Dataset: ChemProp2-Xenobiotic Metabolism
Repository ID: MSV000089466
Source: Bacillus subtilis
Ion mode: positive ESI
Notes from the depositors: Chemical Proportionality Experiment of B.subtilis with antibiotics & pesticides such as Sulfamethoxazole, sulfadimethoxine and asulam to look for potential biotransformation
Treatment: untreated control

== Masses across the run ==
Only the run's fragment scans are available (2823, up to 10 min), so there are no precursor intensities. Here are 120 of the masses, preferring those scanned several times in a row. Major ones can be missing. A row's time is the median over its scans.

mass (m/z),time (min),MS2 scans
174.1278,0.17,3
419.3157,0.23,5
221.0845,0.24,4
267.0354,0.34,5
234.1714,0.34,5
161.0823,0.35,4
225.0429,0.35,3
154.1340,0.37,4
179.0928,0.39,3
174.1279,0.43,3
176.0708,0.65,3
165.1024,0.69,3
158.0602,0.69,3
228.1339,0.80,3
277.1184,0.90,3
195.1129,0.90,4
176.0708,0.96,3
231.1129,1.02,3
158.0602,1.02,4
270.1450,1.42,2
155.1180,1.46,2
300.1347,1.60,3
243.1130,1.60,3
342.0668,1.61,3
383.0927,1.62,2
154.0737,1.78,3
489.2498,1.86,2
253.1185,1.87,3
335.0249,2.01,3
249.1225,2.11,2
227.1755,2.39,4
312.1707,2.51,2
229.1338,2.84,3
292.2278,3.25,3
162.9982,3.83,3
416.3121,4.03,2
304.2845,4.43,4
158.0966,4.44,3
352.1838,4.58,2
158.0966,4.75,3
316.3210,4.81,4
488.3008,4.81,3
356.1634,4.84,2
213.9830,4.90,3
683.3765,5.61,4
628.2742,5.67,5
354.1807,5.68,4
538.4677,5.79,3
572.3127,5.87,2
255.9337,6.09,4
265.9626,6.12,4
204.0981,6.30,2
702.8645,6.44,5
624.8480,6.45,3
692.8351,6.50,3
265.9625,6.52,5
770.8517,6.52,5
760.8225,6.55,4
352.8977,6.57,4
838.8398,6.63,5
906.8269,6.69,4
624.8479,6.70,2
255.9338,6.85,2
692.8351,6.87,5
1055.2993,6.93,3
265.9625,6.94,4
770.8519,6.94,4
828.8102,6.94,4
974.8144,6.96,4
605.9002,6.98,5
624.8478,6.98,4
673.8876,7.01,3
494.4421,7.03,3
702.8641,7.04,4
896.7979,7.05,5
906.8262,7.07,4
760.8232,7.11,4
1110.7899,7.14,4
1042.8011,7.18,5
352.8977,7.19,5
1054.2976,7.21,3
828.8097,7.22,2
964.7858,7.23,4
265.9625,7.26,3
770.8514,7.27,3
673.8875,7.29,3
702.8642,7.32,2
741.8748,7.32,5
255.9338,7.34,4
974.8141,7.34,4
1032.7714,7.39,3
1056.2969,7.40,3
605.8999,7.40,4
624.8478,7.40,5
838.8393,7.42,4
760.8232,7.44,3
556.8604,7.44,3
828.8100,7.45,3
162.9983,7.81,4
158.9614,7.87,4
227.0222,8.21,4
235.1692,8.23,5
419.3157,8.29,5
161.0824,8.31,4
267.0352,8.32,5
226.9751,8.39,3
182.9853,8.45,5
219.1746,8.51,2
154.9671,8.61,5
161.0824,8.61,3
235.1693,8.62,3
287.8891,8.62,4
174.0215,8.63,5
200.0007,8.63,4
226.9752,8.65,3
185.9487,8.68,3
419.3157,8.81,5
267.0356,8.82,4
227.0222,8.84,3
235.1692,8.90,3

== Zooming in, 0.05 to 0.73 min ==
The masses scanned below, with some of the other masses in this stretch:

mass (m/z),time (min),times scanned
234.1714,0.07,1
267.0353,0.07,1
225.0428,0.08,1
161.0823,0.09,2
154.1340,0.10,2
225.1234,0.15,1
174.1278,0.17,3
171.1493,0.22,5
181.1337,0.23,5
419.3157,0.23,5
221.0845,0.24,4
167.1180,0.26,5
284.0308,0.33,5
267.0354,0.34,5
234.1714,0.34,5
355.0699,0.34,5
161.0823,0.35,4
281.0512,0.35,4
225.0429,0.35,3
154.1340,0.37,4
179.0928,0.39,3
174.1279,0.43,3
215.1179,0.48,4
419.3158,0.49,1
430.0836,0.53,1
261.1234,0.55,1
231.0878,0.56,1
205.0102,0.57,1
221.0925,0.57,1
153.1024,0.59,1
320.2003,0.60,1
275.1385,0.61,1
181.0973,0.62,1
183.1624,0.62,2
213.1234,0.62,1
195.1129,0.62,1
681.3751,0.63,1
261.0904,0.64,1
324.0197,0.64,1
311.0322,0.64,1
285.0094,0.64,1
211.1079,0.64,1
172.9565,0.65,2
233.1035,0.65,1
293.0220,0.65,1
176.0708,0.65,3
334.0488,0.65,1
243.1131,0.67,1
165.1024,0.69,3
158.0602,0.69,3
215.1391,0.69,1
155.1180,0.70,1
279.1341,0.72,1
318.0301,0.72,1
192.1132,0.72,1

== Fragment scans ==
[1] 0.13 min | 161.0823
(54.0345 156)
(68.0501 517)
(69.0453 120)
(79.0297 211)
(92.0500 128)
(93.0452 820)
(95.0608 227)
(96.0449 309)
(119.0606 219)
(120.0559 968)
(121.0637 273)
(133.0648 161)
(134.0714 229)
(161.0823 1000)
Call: Ion formula C8H9N4+; adduct and structure open. (p = 1.00).
Peak assignments: m/z 54.0345 C3H4N+ | m/z 68.0501 C4H6N+ loss of C4H3N3 | m/z 69.0453 C3H5N2+ loss of C5H4N2 | m/z 79.0297 C4H3N2+ loss of C4H6N2 | m/z 92.0500 C6H6N+ loss of C2H3N3 | m/z 93.0452 C5H5N2+ loss of C3H4N2 | m/z 95.0608 C5H7N2+ loss of C3H2N2 | m/z 119.0606 C7H7N2+ loss of CH2N2 | m/z 120.0559 C6H6N3+ loss of C2H3N | m/z 121.0637 C6H7N3+• | m/z 134.0714 C7H8N3+ loss of HCN | m/z 161.0823 precursor

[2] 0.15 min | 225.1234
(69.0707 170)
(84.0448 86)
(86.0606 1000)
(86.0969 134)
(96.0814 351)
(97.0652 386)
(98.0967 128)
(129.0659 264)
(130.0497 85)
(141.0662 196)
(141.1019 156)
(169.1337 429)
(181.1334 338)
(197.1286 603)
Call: Ion formula C11H17N2O3+; adduct and structure open. (p = 1.00).
Peak assignments: m/z 69.0707 C5H9+ | m/z 84.0448 C4H6NO+ | m/z 86.0606 C4H8NO+ | m/z 86.0969 C5H12N+ | m/z 96.0814 C6H10N+ | m/z 97.0652 C6H9O+ | m/z 98.0967 C6H12N+ | m/z 129.0659 C5H9N2O2+ loss of C6H8O | m/z 130.0497 C5H8NO3+ loss of C6H9N | m/z 141.0662 C6H9N2O2+ loss of C5H8O | m/z 141.1019 C7H13N2O+ loss of C4H4O2 | m/z 169.1337 C9H17N2O+ loss of C2O2 | m/z 181.1334 C10H17N2O+ loss of CO2 | m/z 197.1286 C10H17N2O2+ loss of CO

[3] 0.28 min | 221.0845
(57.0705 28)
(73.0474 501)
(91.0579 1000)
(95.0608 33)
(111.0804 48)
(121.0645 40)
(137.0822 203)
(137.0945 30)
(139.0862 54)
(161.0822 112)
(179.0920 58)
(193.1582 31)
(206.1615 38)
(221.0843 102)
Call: Likely metal adduct ion. (p = 0.97)

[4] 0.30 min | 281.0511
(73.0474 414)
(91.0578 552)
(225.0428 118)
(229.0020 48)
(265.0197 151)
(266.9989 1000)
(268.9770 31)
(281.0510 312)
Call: Likely siloxane background ion. (p = 0.95)

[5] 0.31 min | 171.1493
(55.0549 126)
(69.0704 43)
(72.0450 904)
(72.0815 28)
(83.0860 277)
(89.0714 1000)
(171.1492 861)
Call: Ion C9H19N2O+, likely [M+H]+ of C9H18N2O; structure open. (p = 0.90).
Ranked candidates for C9H18N2O [M+H]+: 14% 3-Cyclohexyl-1,1-dimethylurea, CN(C)C(=O)NC1CCCCC1 | 86% something else
Peak assignments: m/z 55.0549 C4H7+ | m/z 69.0704 C5H9+ | m/z 72.0450 C3H6NO+ loss of C6H13N | m/z 83.0860 C6H11+ loss of C3H8N2O | m/z 89.0714 C3H9N2O+ loss of C6H10 | m/z 171.1492 precursor

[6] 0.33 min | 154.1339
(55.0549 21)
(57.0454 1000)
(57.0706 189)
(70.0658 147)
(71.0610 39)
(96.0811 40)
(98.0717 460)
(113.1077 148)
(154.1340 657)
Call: Ion C8H16N3+, likely [M+H]+ of C8H15N3; structure open. (p = 0.90).
Peak assignments: m/z 57.0454 C2H5N2+ loss of C6H11N | m/z 57.0706 C4H9+ loss of C4H7N3 | m/z 70.0658 C4H8N+ loss of C4H8N2 | m/z 96.0811 C6H10N+ loss of C2H6N2 | m/z 98.0717 C4H8N3+ loss of C4H8 | m/z 113.1077 C6H13N2+ loss of C2H3N | m/z 154.1340 precursor

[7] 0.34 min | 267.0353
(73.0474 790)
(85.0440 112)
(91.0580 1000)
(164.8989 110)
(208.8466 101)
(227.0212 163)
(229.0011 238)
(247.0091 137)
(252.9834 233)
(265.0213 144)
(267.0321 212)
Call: Probably not a sample metabolite as such: iron adduct ion, FeC8H19O4S+. A better scan would help confirm this. (p = 0.79)

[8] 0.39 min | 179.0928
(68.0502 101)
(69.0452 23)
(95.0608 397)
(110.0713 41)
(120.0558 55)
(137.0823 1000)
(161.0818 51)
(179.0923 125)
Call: Ion formula C8H11N4O+; adduct and structure open. (p = 1.00).
Peak assignments: m/z 68.0502 C4H6N+ | m/z 95.0608 C5H7N2+ loss of C3H4N2O | m/z 110.0713 C5H8N3+ loss of C3H3NO | m/z 120.0558 C6H6N3+ loss of C2H5NO | m/z 137.0823 C6H9N4+ loss of C2H2O | m/z 161.0818 C8H9N4+ loss of H2O | m/z 179.0923 precursor

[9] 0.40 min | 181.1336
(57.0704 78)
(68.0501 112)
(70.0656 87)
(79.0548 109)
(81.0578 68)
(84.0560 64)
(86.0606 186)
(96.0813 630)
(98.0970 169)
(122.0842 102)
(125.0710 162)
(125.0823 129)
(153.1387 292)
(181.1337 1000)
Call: Ion formula C10H17N2O+; adduct and structure open. (p = 0.99).
Peak assignments: m/z 57.0704 C4H9+ | m/z 68.0501 C4H6N+ | m/z 70.0656 C4H8N+ | m/z 79.0548 C6H7+ | m/z 86.0606 C4H8NO+ loss of C6H9N | m/z 96.0813 C6H10N+ loss of C4H7NO | m/z 98.0970 C6H12N+ loss of C4H5NO | m/z 122.0842 C7H10N2+• | m/z 125.0710 C6H9N2O+ loss of C4H8 | m/z 153.1387 C9H17N2+ loss of CO | m/z 181.1337 precursor

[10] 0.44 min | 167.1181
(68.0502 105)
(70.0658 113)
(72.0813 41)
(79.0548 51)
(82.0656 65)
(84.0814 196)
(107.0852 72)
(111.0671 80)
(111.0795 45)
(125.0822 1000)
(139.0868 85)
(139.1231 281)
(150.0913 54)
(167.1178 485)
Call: Ion formula C9H15N2O+; adduct and structure open.

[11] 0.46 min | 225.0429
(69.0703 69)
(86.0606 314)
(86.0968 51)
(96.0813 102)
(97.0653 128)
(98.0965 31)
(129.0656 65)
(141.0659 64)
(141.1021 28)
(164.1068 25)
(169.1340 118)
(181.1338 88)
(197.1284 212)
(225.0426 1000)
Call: By mass alone: 97.0653 C6H9O+, 86.0606 C4H8NO+, 69.0703 C5H9+. No confident formula. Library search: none.

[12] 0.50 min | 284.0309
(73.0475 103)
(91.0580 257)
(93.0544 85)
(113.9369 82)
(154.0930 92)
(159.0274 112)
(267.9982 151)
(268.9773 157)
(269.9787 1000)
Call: Likely inorganic or metal-containing ion. A better scan would help confirm this. (p = 0.72)

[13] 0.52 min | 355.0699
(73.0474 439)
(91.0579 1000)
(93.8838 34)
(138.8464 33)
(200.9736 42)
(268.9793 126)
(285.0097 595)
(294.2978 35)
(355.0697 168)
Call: Likely siloxane background ion. (p = 0.95)

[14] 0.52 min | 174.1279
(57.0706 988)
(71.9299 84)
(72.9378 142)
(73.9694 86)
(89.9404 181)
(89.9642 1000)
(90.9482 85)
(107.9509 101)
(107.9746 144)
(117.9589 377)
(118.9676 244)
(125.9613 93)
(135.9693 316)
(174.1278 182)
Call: Ion formula probably C12H16N+. Some main peaks are unassigned, so the spectrum may be mixed.

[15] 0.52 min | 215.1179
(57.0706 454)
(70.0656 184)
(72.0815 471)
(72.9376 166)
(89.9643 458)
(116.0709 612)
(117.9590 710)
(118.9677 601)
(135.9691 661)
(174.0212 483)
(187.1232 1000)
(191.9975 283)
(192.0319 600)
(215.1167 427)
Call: Ion formula C13H15N2O+; adduct and structure open. A better scan would help confirm this. Some main peaks are unassigned, so the spectrum may be mixed.

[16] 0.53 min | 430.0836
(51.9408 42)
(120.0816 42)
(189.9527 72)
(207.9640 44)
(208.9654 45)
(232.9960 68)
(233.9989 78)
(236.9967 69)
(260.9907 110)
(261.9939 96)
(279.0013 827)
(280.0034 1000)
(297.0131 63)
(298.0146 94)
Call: Formula candidates: C16H21N3O7PS+ 0.13. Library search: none.

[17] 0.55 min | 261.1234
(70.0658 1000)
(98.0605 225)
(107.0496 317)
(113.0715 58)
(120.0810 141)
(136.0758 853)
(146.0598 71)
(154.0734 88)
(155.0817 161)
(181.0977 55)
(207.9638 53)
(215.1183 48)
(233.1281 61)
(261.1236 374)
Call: Putatively cyclo(tyrosyl-prolyl) (C14H16N2O3, [M+H]+): C1(O)=NC(Cc2ccc(O)cc2)C(=O)N2CCCC12.
Peak assignments: m/z 70.0658 C4H8N+ pyrrolinium (proline/pyrrolidine immonium) | m/z 98.0605 C5H8NO+ | m/z 107.0496 C7H7O+ hydroxybenzyl | m/z 113.0715 C5H9N2O+ | m/z 136.0758 C8H10NO+ tyrosine immonium | m/z 155.0817 C7H11N2O2+ (*C1N=C(O)C2CCCN2C1=O) | m/z 233.1281 C13H17N2O2+ loss of CO | m/z 261.1236 precursor

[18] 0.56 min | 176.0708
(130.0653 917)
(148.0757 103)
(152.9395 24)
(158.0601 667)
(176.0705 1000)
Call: Ion C10H10NO2+, likely [M+H]+ of C10H9NO2; structure open. (p = 0.95).
Peak assignments: m/z 130.0653 C9H8N+ loss of CH2O2 | m/z 148.0757 C9H10NO+ loss of CO | m/z 158.0601 C10H8NO+ loss of H2O | m/z 176.0705 precursor

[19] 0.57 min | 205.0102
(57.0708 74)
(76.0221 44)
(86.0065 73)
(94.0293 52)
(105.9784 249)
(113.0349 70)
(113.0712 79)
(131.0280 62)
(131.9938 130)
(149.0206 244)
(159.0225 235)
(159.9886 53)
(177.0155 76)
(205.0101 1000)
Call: Ion formula probably C6H9N2O2S2+. (p = 0.52).
Ranked candidates for C6H8N2O2S2 [M+H]+: 35% 3,4-dithia-7,9-diazabicyclo[4.2.2]decane-8,10-dione, O=C1NC2CSSCC1NC2=O | 65% something else
Peak assignments: m/z 57.0708 C4H9+ | m/z 76.0221 C2H6NS+ | m/z 86.0065 C3H4NS+ | m/z 94.0293 C5H4NO+ | m/z 105.9784 C2H4NS2+ loss of C4H5NO2 | m/z 113.0349 C4H5N2O2+ loss of C2H4S2 | m/z 113.0712 C5H9N2O+ loss of COS2 | m/z 131.0280 C4H7N2OS+ loss of C2H2OS | m/z 131.9938 C4H6NS2+ loss of C2H3NO2 | m/z 149.0206 C4H9N2S2+ loss of C2O2 | m/z 159.0225 C5H7N2O2S+ loss of CH2S | m/z 159.9886 C5H6NOS2+ loss of CH3NO | m/z 177.0155 C5H9N2OS2+ loss of CO | m/z 205.0101 precursor

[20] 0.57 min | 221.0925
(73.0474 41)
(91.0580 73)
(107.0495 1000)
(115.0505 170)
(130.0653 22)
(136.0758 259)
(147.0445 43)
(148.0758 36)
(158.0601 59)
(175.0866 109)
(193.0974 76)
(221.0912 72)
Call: Likely O=C1CNC(=O)C(Cc2ccc(O)cc2)N1 or a close isomer (C11H12N2O3, [M+H]+). (p = 0.71). Class: Carboxylic acids and derivatives.
Peak assignments: m/z 107.0495 C7H7O+ | m/z 115.0505 C4H7N2O2+ | m/z 136.0758 C8H10NO+ loss of C3H3NO2 | m/z 147.0445 C9H7O2+ loss of C2H6N2O | m/z 158.0601 C10H8NO+ loss of CH5NO2 | m/z 175.0866 C10H11N2O+ loss of CH2O2 | m/z 193.0974 C10H13N2O2+ loss of CO | m/z 221.0912 precursor

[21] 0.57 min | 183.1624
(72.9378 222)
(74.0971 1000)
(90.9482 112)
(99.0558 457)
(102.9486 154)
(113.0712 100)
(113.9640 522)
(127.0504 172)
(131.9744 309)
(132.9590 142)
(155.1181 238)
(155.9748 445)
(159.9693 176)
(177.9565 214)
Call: No confident formula. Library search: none.

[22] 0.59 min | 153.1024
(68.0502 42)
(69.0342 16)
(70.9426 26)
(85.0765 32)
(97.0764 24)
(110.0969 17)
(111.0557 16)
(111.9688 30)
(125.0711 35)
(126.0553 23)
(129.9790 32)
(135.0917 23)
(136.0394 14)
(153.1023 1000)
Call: Ion C8H13N2O+, likely [M+H]+ of C8H12N2O; structure open. (p = 0.79).
Peak assignments: m/z 68.0502 C4H6N+ loss of C4H7NO | m/z 69.0342 C4H5O+ loss of C4H8N2 | m/z 85.0765 C4H9N2+ loss of C4H4O | m/z 97.0764 C5H9N2+ loss of C3H4O | m/z 110.0969 C7H12N+ loss of HNCO | m/z 111.0557 C5H7N2O+ loss of C3H6 | m/z 125.0711 C6H9N2O+ loss of C2H4 | m/z 135.0917 C8H11N2+ loss of H2O | m/z 153.1023 precursor

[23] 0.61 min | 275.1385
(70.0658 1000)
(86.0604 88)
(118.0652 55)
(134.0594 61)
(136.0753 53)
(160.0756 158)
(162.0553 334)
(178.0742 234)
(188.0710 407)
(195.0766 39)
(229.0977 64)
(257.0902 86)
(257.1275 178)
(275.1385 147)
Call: Ion formula probably C15H19N2O3+. (p = 0.71).
Peak assignments: m/z 70.0658 C4H8N+ | m/z 86.0604 C4H8NO+ | m/z 118.0652 C8H8N+ | m/z 134.0594 C8H8NO+ | m/z 136.0753 C8H10NO+ | m/z 160.0756 C10H10NO+ | m/z 162.0553 C9H8NO2+ | m/z 178.0742 C9H10N2O2+• | m/z 188.0710 C11H10NO2+ loss of C4H9NO | m/z 229.0977 C13H13N2O2+ loss of C2H6O | m/z 275.1385 precursor

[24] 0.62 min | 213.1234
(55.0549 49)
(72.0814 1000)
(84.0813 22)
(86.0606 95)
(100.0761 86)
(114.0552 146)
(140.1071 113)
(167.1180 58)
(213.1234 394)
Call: Ion C10H17N2O3+, likely [M+H]+ of C10H16N2O3; structure open. (p = 0.93). Class: Carboxylic acids and derivatives.
Ranked candidates for C10H16N2O3 [M+H]+: 24% CC(C)C1NC(=O)C2CC(O)CN2C1=O | 9% CC(C)C1NC(=O)C2C(O)CCN2C1=O | 5% CC(C)C1N=C(O)C2CCC(O)N2C1=O (in silico) | 62% something else
Peak assignments: m/z 55.0549 C4H7+ | m/z 72.0814 C4H10N+ | m/z 86.0606 C4H8NO+ | m/z 100.0761 C5H10NO+ | m/z 114.0552 C5H8NO2+ loss of C5H9NO | m/z 140.1071 C8H14NO+ loss of C2H3NO2 | m/z 167.1180 C9H15N2O+ loss of CH2O2 | m/z 213.1234 precursor

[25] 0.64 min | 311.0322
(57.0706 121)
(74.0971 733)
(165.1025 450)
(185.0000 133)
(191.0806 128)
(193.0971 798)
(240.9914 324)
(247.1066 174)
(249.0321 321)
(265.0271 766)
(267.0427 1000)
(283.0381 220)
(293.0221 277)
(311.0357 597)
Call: Precursor loses H2O to 293.0221, CO to 283.0381, CO2 to 267.0427, CH2O2 to 265.0271. No confident formula. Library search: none.

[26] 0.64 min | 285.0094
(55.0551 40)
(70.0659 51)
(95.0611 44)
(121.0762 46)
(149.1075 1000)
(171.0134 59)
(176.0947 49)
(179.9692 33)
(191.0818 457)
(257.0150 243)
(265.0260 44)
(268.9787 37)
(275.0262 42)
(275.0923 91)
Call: Precursor loses CO to 257.0150. No confident formula. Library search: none.

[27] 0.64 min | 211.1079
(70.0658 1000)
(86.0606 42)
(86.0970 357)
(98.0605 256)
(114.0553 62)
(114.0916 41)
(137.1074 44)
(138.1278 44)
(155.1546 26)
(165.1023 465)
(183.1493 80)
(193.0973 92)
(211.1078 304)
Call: Ion C10H15N2O3+, likely [M+H]+ of C10H14N2O3; structure open. (p = 0.86). Class: Carboxylic acids and derivatives.
Ranked candidates for C10H14N2O3 [M+H]+: 21% Pelopurin A, O=C1C2CCCN2C(=O)C2(O)CCCN12 | 3% O=C1C2C(O)CCN2C(=O)C2CCCN12 (in silico) | 76% something else
Peak assignments: m/z 70.0658 C4H8N+ | m/z 86.0606 C4H8NO+ | m/z 86.0970 C5H12N+ | m/z 98.0605 C5H8NO+ | m/z 114.0553 C5H8NO2+ loss of C5H7NO | m/z 114.0916 C6H12NO+ loss of C4H3NO2 | m/z 137.1074 C8H13N2+ loss of C2H2O3 | m/z 165.1023 C9H13N2O+ loss of CH2O2 | m/z 193.0973 C10H13N2O2+ loss of H2O | m/z 211.1078 precursor

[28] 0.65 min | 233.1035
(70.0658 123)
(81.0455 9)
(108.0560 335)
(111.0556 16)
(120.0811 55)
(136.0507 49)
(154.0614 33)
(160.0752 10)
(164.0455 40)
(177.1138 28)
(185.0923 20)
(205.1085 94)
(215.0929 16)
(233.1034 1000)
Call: Ion C11H13N4O2+, likely [M+H]+ of C11H12N4O2; structure open. (p = 0.97). Class: Carboxylic acids and derivatives.
Ranked candidates for C11H12N4O2 [M+H]+: 21% O=C1C(=Cc2cnc[nH]2)N=C(O)C2CCCN12 (in silico) | 79% something else
Peak assignments: m/z 70.0658 C4H8N+ | m/z 108.0560 C5H6N3+ | m/z 111.0556 C5H7N2O+ | m/z 120.0811 C8H10N+ | m/z 136.0507 C6H6N3O+ loss of C5H7NO | m/z 154.0614 C6H8N3O2+ loss of C5H5N | m/z 164.0455 C7H6N3O2+ loss of C4H7N | m/z 205.1085 C10H13N4O+ loss of CO | m/z 215.0929 C11H11N4O+ loss of H2O | m/z 233.1034 precursor

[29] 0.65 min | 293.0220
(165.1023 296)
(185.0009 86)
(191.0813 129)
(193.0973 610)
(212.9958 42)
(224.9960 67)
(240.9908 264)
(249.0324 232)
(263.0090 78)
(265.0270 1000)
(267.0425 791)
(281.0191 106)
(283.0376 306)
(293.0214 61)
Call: Probably not a sample metabolite as such: calcium adduct ion, CaC8H14N2O5Cl+. (p = 0.57)

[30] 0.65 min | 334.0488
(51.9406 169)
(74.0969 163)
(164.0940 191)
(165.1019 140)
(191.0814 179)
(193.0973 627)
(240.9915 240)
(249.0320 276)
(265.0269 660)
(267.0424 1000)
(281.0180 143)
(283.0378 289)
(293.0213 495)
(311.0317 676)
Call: Likely metal adduct ion. (p = 0.54)

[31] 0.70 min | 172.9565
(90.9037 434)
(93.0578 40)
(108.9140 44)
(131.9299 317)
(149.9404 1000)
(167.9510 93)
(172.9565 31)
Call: Likely inorganic or metal-containing ion. (p = 0.80)

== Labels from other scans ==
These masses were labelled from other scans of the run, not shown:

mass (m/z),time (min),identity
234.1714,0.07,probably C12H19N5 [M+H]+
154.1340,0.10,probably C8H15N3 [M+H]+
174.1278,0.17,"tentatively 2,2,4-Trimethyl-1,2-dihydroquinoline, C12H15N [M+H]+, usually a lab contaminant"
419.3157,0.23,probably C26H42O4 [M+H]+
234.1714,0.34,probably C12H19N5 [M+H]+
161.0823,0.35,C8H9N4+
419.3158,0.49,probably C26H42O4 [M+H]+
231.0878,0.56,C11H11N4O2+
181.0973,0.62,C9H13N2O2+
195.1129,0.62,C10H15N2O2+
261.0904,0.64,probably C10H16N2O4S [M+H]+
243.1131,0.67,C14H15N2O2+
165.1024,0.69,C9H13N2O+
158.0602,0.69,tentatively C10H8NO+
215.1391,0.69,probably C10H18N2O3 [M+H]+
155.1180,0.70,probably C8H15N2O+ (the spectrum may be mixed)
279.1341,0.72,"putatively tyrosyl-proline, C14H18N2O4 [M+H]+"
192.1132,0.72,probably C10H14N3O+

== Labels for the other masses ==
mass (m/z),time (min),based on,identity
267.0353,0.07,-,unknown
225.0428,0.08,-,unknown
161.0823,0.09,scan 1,C8H9N4+
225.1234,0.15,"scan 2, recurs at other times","C11H17N2O3+ (perhaps background, or a peak's tail)"
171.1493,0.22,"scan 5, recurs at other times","probably C9H18N2O [M+H]+ (perhaps background, or a peak's tail)"
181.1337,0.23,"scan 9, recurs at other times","C10H17N2O+ (perhaps background, or a peak's tail)"
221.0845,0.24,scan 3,probably a metal adduct ion
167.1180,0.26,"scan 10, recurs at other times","probably C9H15N2O+ (perhaps background, or a peak's tail)"
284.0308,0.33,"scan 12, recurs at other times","probably an inorganic or metal-containing ion (perhaps background, or a peak's tail)"
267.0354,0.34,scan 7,probably an iron adduct ion
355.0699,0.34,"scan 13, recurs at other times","probably a siloxane background ion (perhaps background, or a peak's tail)"
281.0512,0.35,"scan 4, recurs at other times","probably a siloxane background ion (perhaps background, or a peak's tail)"
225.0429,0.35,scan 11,unknown
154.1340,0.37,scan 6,probably C8H15N3 [M+H]+
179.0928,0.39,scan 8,C8H11N4O+
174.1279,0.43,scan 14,tentatively C12H16N+ (the spectrum may be mixed)
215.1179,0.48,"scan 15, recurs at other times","probably C13H15N2O+ (the spectrum may be mixed) (perhaps background, or a peak's tail)"
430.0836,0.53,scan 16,unknown
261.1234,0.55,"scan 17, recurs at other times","putatively cyclo(tyrosyl-prolyl), C14H16N2O3 [M+H]+ (perhaps background, or a peak's tail)"
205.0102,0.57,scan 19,tentatively C6H9N2O2S2+
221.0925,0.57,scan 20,"likely O=C1CNC(=O)C(Cc2ccc(O)cc2)N1 or an isomer, C11H12N2O3 [M+H]+"
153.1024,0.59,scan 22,probably C8H12N2O [M+H]+
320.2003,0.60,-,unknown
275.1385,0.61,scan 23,tentatively C15H19N2O3+
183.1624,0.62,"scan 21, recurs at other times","unknown (perhaps background, or a peak's tail)"
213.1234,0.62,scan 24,probably C10H16N2O3 [M+H]+
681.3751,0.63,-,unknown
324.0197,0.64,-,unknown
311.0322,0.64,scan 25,unknown
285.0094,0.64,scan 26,unknown
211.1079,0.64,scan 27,probably C10H14N2O3 [M+H]+
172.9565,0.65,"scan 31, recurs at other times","probably an inorganic or metal-containing ion (perhaps background, or a peak's tail)"
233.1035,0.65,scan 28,probably C11H12N4O2 [M+H]+
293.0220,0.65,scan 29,probably a calcium adduct ion
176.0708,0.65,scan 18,probably C10H9NO2 [M+H]+
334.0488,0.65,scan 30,probably a metal adduct ion
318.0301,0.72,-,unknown